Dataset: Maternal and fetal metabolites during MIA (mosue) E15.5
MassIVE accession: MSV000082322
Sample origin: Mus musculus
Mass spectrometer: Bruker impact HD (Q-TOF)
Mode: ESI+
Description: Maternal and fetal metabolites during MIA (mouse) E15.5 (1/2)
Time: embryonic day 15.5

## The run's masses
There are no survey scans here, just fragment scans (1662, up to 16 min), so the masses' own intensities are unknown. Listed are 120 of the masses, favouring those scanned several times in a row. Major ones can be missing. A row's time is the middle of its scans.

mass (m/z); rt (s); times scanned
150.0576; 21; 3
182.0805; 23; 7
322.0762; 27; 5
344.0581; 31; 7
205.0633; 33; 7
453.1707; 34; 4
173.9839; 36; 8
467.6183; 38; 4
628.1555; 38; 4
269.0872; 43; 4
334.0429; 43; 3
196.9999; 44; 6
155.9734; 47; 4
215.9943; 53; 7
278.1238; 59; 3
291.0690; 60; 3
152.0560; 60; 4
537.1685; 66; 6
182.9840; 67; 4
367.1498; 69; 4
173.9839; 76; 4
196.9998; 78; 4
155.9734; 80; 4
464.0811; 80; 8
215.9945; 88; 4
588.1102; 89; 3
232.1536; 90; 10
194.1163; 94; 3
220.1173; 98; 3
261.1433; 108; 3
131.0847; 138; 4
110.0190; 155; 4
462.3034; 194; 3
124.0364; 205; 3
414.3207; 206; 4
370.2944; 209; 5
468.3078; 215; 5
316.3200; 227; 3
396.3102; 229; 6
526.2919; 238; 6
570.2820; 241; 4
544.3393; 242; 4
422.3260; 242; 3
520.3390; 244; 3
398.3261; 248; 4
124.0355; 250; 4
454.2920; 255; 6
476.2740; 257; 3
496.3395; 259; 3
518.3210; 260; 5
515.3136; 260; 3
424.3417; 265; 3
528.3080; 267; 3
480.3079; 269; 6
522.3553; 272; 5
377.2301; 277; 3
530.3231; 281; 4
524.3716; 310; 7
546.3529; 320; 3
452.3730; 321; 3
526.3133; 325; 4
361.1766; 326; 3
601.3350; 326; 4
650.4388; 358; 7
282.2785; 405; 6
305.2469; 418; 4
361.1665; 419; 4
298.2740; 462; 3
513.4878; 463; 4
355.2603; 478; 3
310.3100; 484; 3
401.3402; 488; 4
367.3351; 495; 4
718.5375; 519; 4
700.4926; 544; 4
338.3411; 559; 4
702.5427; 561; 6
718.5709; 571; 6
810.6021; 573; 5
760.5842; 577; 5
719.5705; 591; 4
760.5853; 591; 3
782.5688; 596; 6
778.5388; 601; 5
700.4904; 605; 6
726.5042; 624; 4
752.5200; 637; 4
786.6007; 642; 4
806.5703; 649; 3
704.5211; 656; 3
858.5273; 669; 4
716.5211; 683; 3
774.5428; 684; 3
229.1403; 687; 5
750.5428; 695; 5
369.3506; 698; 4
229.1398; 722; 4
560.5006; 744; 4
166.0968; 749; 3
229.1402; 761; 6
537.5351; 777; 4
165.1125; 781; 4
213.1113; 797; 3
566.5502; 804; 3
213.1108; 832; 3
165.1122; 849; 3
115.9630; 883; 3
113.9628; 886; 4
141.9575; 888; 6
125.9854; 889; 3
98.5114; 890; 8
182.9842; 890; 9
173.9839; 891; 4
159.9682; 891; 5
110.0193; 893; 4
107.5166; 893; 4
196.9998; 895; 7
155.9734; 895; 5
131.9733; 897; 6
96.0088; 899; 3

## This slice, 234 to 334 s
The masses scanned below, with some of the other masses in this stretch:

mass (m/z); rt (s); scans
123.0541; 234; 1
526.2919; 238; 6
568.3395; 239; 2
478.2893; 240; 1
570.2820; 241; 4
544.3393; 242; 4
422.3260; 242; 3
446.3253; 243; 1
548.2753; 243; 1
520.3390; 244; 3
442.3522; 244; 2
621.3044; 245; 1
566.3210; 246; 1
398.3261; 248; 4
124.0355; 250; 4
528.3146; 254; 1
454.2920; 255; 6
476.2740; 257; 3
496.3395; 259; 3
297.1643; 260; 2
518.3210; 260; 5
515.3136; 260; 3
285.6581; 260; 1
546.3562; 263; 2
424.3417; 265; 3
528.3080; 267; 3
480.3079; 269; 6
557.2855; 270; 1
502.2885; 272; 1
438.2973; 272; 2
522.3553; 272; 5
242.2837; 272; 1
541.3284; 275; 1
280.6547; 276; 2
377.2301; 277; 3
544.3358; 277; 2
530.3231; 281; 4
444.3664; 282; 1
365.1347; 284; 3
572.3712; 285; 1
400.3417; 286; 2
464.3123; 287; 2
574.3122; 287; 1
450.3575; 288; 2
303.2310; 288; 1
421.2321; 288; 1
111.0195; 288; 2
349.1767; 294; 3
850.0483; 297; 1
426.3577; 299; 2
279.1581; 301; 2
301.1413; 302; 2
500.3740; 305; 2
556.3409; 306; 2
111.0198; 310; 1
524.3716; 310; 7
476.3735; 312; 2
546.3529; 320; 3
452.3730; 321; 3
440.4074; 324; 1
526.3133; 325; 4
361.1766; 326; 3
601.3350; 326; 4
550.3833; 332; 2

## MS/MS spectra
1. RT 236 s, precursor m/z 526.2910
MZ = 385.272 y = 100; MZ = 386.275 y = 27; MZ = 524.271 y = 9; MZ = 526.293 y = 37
Lipid: LPE 22:6 (C27H44NO7P, [M+H]+).
Peak assignments:
m/z 385.272 C25H37O3+
m/z 526.293 precursor

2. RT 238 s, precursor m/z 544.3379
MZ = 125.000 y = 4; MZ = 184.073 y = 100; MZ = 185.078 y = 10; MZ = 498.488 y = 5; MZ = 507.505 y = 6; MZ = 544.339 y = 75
Tentatively the lipid LPC 20:4 (C28H50NO7P, [M+H]+). A better scan would help confirm this.
Peak assignments:
m/z 125.000 C2H6O4P+
m/z 184.073 C5H15NO4P+
m/z 544.339 precursor

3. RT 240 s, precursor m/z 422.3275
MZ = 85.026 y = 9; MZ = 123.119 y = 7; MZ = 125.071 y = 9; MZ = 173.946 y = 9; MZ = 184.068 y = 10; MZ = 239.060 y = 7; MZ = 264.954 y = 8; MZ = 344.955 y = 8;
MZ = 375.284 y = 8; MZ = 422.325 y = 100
Ion formula C25H44NO4+; adduct and structure open. A better scan would help confirm this.

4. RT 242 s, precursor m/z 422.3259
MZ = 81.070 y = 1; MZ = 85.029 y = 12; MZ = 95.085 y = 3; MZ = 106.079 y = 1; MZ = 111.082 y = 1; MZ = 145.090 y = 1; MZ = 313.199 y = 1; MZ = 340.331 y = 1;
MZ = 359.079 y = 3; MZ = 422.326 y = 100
Ion formula C25H44NO4+; adduct and structure open.
Peak assignments:
m/z 81.070 C6H9+
m/z 85.029 C4H5O2+
m/z 95.085 C7H11+
m/z 422.326 precursor

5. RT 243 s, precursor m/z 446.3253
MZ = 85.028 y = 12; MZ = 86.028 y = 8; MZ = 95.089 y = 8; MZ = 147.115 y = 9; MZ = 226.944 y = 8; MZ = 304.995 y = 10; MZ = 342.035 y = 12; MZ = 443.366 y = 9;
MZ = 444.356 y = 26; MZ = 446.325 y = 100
Tentative composition C27H44NO4+.

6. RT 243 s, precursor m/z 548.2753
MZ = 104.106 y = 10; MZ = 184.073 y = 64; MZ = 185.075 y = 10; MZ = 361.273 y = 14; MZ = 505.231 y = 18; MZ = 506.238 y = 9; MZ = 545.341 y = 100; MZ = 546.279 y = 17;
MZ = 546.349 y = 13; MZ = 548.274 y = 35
Elutes with scan 1, and the two masses fit one molecule, C27H44NO7P, as [M+H]+ there and [M+Na]+ here. That would make the ion C27H44NNaO7P+.

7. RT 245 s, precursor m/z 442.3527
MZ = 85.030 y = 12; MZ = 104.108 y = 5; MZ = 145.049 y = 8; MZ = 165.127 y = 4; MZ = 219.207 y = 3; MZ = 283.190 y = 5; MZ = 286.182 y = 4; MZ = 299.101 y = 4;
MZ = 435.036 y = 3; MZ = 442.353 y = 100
Tentative composition C25H48NO5+. A better scan would help confirm this.

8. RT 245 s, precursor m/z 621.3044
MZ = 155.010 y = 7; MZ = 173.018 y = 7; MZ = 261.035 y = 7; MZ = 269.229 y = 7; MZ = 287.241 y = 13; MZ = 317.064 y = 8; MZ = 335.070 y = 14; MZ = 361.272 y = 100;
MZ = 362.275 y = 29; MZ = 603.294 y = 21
Tentatively the lipid LPI 20:4 (C29H49O12P, [M+H]+). A better scan would help confirm this.
Peak assignments:
m/z 155.010 C3H8O5P+
m/z 261.035 C6H14O9P+
m/z 317.064 C16H13O7+
m/z 361.272 C23H37O3+

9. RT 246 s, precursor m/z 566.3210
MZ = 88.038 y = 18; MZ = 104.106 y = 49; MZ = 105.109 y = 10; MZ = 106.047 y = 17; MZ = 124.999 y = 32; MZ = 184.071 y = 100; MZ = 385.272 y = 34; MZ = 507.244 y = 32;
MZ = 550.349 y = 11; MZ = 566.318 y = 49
Elutes with scan 2, and together they fit one molecule, C28H50NO7P, as [M+H]+ there and [M+Na]+ here. So this ion is probably C28H50NNaO7P+.
Peak assignments:
m/z 88.038 C3H6NO2+
m/z 104.106 C5H14NO+
m/z 385.272 C25H37O3+
m/z 507.244 C25H41NaO7P+ (loss of C3H9N)
m/z 566.318 precursor

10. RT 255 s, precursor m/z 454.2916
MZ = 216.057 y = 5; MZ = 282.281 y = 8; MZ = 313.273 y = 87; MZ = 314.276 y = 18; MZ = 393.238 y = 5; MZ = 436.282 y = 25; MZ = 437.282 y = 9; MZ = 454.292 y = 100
LPE 16:0, C21H44NO7P, [M+H]+; lysophosphatidylethanolamine by its class-specific fragments. Branching and the place of the chain on the backbone are not determined.
Peak assignments:
m/z 313.273 C19H37O3+
m/z 393.238 C19H38O6P+ (loss of C2H7NO)
m/z 436.282 C21H43NO6P+ (loss of H2O)
m/z 454.292 precursor

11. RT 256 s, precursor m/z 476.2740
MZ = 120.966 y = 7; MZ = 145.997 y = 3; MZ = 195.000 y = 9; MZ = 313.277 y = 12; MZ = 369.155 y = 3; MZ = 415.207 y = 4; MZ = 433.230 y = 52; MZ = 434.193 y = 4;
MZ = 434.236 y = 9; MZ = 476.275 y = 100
Elutes with scan 10, and together they fit one molecule, C21H44NO7P, as [M+H]+ there and [M+Na]+ here. Tentatively the lipid LPE 16:0 (C21H44NO7P, [M+Na]+).
Peak assignments:
m/z 145.997 C2H6NNaO3P+
m/z 433.230 C19H39NaO7P+ (loss of C2H5N)
m/z 476.275 precursor

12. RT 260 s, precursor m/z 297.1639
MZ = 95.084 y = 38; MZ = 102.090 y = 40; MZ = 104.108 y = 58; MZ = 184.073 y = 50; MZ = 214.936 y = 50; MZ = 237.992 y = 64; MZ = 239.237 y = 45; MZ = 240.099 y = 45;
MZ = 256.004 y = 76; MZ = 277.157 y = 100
Precursor loses HF to 277.157. Low-mass fragments fit 95.084 C7H11+.

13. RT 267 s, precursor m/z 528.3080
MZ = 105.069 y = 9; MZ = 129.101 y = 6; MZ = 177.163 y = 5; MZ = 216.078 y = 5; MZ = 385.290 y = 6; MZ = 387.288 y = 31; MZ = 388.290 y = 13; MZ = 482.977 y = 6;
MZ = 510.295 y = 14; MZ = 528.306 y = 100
Lipid: LPE 22:5 (C27H46NO7P, [M+H]+). Double-bond position and branching are not determined.
Peak assignments:
m/z 105.069 C8H9+
m/z 177.163 C13H21+
m/z 216.078 C9H15NO3P+
m/z 387.288 C25H39O3+
m/z 510.295 C27H45NO6P+ (loss of H2O)
m/z 528.306 precursor

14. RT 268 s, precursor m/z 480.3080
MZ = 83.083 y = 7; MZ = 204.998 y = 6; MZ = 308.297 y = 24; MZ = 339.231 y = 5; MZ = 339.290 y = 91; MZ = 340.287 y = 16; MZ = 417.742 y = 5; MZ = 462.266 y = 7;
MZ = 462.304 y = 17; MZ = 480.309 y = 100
LPE 18:1, C23H46NO7P, [M+H]+; lysophosphatidylethanolamine by its class-specific fragments.

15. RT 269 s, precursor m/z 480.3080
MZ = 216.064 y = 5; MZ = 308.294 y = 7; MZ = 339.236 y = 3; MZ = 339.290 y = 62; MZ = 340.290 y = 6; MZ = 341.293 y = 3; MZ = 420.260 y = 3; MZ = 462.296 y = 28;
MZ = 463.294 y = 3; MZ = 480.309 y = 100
[M+H]+ of LPE 18:1, C23H46NO7P (rule-based lipid annotation). The chain is known only by its carbons and double bonds.
Peak assignments:
m/z 308.294 C20H38NO+
m/z 462.296 C23H45NO6P+ (loss of H2O)
m/z 480.309 precursor

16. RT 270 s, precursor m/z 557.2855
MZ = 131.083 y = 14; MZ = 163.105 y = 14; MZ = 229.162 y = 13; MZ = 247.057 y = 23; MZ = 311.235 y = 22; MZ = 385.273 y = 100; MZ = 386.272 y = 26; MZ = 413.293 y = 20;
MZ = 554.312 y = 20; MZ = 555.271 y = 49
Tentatively the lipid LPG 22:6 (C28H45O9P, [M+H]+).
Peak assignments:
m/z 247.057 C6H16O8P+
m/z 311.235 C22H31O+
m/z 385.273 C25H37O3+

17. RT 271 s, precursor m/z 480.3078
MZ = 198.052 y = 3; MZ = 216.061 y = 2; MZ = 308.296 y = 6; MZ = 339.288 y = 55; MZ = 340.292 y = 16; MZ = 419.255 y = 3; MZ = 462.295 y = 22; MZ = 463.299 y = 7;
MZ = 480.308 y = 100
lysophosphatidylethanolamine; LPE 18:1; C23H46NO7P; [M+H]+. Double-bond position and branching are not determined.
Peak assignments:
m/z 198.052 C5H13NO5P+
m/z 216.061 C5H15NO6P+
m/z 339.288 C21H39O3+
m/z 419.255 C21H40O6P+ (loss of C2H7NO)
m/z 462.295 C23H45NO6P+ (loss of H2O)
m/z 480.308 precursor

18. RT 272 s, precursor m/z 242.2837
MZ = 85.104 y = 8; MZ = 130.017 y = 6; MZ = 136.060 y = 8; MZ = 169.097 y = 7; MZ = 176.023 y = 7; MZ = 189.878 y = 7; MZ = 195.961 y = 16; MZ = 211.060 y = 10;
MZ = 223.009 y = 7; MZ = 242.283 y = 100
Tentative composition C16H36N+.

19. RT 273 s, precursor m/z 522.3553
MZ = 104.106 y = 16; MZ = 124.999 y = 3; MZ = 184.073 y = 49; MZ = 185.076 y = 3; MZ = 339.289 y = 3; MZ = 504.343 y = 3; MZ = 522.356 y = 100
Lipid: LPC 18:1 (C26H52NO7P, [M+H]+). Double-bond position and branching are not determined.
Peak assignments:
m/z 104.106 C5H14NO+
m/z 124.999 C2H6O4P+
m/z 184.073 C5H15NO4P+
m/z 339.289 C21H39O3+
m/z 504.343 C26H51NO6P+ (loss of H2O)
m/z 522.356 precursor

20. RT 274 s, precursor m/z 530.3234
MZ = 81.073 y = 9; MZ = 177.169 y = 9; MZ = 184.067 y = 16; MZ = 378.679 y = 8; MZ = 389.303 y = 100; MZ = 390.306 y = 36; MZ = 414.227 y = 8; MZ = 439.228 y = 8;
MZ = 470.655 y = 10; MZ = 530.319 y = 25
LPE 22:4, C27H48NO7P, [M+H]+; lysophosphatidylethanolamine by its class-specific fragments. The chain is known only by its carbons and double bonds.
Peak assignments:
m/z 389.303 C25H41O3+
m/z 530.319 precursor

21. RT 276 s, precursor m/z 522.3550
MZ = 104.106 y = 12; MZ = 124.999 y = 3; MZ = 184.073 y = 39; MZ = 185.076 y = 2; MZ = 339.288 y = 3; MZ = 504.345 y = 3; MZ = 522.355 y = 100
[M+H]+ of LPC 18:1, C26H52NO7P (rule-based lipid annotation).
Peak assignments:
m/z 104.106 C5H14NO+
m/z 124.999 C2H6O4P+
m/z 184.073 C5H15NO4P+
m/z 339.288 C21H39O3+
m/z 504.345 C26H51NO6P+ (loss of H2O)
m/z 522.355 precursor

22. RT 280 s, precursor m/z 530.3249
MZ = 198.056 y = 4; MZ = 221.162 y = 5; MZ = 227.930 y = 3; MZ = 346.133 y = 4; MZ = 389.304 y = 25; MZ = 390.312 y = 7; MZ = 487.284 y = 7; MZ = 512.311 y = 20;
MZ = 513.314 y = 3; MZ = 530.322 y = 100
LPE 22:4, C27H48NO7P, [M+H]+; lysophosphatidylethanolamine by its class-specific fragments.
Peak assignments:
m/z 389.304 C25H41O3+
m/z 390.312 C21H45NO3P+
m/z 512.311 C27H47NO6P+ (loss of H2O)
m/z 530.322 precursor

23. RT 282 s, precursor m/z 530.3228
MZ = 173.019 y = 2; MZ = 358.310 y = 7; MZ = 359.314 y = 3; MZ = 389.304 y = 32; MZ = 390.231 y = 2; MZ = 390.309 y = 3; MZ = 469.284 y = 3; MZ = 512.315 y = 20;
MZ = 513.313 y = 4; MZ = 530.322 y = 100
Level 3: LPE 22:4 | C27H48NO7P | [M+H]+.
Peak assignments:
m/z 358.310 C24H40NO+
m/z 389.304 C25H41O3+
m/z 530.322 precursor

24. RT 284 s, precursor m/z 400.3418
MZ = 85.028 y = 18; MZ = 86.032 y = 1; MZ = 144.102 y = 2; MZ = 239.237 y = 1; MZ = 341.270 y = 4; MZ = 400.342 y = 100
Ion formula C23H46NO4+; adduct and structure open. Class: Fatty Acyls.
Peak assignments:
m/z 85.028 C4H5O2+
m/z 144.102 C7H14NO2+
m/z 400.342 precursor

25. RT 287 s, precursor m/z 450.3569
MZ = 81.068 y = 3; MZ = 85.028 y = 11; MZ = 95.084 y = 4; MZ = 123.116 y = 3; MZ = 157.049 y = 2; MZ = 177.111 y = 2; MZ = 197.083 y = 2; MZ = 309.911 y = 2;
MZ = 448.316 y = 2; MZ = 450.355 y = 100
Ion formula C27H48NO4+; adduct and structure open.

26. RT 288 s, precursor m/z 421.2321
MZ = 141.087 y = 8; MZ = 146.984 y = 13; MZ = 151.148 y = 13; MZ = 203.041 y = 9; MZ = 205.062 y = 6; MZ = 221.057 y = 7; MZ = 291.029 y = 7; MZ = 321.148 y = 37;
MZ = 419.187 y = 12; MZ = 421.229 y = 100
Ion formula C18H39NaO7P+; adduct and structure open.

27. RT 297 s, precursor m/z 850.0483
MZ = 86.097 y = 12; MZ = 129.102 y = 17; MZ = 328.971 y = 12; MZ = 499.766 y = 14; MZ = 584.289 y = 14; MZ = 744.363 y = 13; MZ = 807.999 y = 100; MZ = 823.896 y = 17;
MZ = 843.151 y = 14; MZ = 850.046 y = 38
Precursor loses C3H6 to 807.999. Low-mass fragments fit 129.102 C6H13N2O+.

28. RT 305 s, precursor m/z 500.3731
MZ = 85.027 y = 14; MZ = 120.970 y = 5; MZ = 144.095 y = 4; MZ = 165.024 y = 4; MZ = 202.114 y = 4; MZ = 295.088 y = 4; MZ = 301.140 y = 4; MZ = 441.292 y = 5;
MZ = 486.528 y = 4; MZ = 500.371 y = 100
Tentative composition C31H50NO4+.

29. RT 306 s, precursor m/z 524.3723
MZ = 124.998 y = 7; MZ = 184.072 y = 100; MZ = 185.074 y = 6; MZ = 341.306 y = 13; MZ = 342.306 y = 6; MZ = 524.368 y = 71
Ion formula C26H55NO7P+; adduct and structure open.
Peak assignments:
m/z 184.072 C5H15NO4P+
m/z 341.306 C24H39N+•
m/z 524.368 precursor

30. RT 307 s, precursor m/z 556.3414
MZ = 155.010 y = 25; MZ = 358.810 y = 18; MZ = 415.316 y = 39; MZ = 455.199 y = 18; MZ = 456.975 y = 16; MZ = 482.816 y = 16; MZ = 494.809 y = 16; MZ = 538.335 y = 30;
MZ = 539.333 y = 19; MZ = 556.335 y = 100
Lipid: LPE 24:5 (C29H50NO7P, [M+H]+). Double-bond position and branching are not determined.
Peak assignments:
m/z 155.010 C3H8O5P+
m/z 539.333 C29H50NO6P+•
m/z 556.335 precursor

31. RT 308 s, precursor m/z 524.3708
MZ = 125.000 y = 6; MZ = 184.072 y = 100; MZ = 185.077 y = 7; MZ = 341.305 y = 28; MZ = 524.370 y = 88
Ion formula C26H55NO7P+; adduct and structure open. Class: Glycerophospholipids.
Peak assignments:
m/z 125.000 C2H6O4P+
m/z 184.072 C5H15NO4P+
m/z 341.305 C24H39N+•
m/z 524.370 precursor

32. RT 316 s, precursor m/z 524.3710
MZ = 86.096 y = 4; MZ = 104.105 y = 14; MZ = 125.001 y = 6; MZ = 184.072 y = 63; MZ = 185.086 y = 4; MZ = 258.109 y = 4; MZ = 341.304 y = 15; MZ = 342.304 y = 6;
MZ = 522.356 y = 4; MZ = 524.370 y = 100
Ion formula C26H55NO7P+; adduct and structure open. Class: Glycerophospholipids.
Peak assignments:
m/z 86.096 C5H12N+
m/z 184.072 C5H15NO4P+
m/z 258.109 C8H21NO6P+
m/z 341.304 C21H41O3+
m/z 524.370 precursor

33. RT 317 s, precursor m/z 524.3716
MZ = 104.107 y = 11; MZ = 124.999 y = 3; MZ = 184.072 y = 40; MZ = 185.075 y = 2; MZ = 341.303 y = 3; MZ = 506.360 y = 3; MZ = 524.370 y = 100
lysophosphatidylcholine; LPC 18:0; C26H54NO7P; [M+H]+.
Peak assignments:
m/z 104.107 C5H14NO+
m/z 124.999 C2H6O4P+
m/z 184.072 C5H15NO4P+
m/z 341.303 C21H41O3+
m/z 506.360 C26H53NO6P+ (loss of H2O)
m/z 524.370 precursor

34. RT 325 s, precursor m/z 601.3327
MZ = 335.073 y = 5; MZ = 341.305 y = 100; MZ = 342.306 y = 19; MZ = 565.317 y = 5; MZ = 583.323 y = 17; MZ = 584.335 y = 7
Probably LPI 18:0, C27H53O12P, as [M+H]+.
Peak assignments:
m/z 335.073 C9H20O11P+
m/z 341.305 C21H41O3+
m/z 583.323 C27H52O11P+ (loss of H2O)

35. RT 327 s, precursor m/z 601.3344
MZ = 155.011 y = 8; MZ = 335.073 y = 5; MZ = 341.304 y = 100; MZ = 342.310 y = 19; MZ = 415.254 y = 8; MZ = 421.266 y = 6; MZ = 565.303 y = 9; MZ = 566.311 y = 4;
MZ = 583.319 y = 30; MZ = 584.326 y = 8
[M+H]+ of LPI 18:0, C27H53O12P.
Peak assignments:
m/z 155.011 C3H8O5P+
m/z 335.073 C9H20O11P+
m/z 341.304 C21H41O3+
m/z 583.319 C27H52O11P+ (loss of H2O)

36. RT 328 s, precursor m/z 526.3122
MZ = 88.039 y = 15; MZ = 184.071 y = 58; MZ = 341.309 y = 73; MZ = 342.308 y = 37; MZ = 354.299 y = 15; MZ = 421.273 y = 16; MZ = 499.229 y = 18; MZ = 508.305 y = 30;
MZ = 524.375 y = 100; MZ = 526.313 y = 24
Tentative composition C24H49NO9P+.

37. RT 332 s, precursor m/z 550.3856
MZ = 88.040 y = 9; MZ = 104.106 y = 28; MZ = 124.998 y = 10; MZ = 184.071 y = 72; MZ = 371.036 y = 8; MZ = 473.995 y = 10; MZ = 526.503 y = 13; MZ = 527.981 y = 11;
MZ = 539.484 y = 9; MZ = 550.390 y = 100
lysophosphatidylcholine; LPC 20:1; C28H56NO7P; [M+H]+.
Peak assignments:
m/z 104.106 C5H14NO+
m/z 550.390 precursor

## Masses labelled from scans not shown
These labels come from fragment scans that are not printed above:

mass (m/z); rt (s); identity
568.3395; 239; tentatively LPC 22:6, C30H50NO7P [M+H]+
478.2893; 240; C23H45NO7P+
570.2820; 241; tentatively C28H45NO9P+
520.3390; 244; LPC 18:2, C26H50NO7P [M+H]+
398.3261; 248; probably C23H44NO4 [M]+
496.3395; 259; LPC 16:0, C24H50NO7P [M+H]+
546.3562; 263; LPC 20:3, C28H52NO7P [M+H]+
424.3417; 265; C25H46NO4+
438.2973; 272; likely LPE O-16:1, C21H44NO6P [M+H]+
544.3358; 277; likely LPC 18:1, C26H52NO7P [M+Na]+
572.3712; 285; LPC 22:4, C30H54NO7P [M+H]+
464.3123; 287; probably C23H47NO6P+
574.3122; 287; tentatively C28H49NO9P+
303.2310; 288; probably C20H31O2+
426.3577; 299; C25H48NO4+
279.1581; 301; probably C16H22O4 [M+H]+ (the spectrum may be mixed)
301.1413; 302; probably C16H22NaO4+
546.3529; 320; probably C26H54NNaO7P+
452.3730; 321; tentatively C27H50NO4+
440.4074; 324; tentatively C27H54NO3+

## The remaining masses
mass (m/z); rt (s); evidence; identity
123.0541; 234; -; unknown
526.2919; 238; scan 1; LPE 22:6, C27H44NO7P [M+H]+
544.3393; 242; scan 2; tentatively LPC 20:4, C28H50NO7P [M+H]+
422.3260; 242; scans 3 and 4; probably C25H44NO4+
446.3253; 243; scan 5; tentatively C27H44NO4+
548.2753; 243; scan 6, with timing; probably [M+Na]+ of the molecule that gives 526.2919 (LPE 22:6)
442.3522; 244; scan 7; tentatively C25H48NO5+
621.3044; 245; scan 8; tentatively LPI 20:4, C29H49O12P [M+H]+
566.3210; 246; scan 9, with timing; probably [M+Na]+ of the molecule that gives 544.3393 (tentatively LPC 20:4)
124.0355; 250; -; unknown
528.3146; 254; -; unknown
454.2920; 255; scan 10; LPE 16:0, C21H44NO7P [M+H]+
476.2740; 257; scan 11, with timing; probably [M+Na]+ of the molecule that gives 454.2920 (LPE 16:0)
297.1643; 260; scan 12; unknown
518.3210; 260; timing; probably [M+Na]+ of the molecule that gives 496.3395 (LPC 16:0)
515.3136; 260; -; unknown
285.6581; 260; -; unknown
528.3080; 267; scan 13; LPE 22:5, C27H46NO7P [M+H]+
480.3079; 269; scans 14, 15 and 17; LPE 18:1, C23H46NO7P [M+H]+
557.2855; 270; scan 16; tentatively LPG 22:6, C28H45O9P [M+H]+
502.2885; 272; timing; probably [M+Na]+ of the molecule that gives 480.3079 (LPE 18:1)
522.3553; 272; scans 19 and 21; LPC 18:1, C26H52NO7P [M+H]+
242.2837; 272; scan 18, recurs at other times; tentatively C16H36N+ (perhaps background, or a peak's tail)
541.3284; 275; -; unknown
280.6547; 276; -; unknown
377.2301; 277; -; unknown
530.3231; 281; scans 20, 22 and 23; LPE 22:4, C27H48NO7P [M+H]+
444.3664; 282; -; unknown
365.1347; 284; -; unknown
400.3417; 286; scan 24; C23H46NO4+
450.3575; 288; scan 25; probably C27H48NO4+
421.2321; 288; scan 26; probably C18H39NaO7P+
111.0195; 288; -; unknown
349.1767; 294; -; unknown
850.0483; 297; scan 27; unknown
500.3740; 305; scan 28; tentatively C31H50NO4+
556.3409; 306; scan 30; LPE 24:5, C29H50NO7P [M+H]+
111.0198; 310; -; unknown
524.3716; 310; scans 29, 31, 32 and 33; LPC 18:0, C26H54NO7P [M+H]+
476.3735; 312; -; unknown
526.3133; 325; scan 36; tentatively C24H49NO9P+
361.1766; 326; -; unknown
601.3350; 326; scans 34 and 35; likely LPI 18:0, C27H53O12P [M+H]+
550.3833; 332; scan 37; LPC 20:1, C28H56NO7P [M+H]+

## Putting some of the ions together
- At 238 s, 2 masses probably come from one molecule, LPE 22:6 (C27H44NO7P): 526.2919 [M+H]+ and 548.2753 [M+Na]+.
- At 242 s, 2 masses probably come from one molecule, tentatively LPC 20:4 (C28H50NO7P): 544.3393 [M+H]+ and 566.3210 [M+Na]+.
- At 255 s, 2 masses probably come from one molecule, LPE 16:0 (C21H44NO7P): 454.2920 [M+H]+ and 476.2740 [M+Na]+.
- At 259 s, 2 masses probably come from one molecule, LPC 16:0 (C24H50NO7P): 496.3395 [M+H]+ and 518.3210 [M+Na]+.
- At 269 s, 2 masses probably come from one molecule, LPE 18:1 (C23H46NO7P): 480.3079 [M+H]+ and 502.2885 [M+Na]+.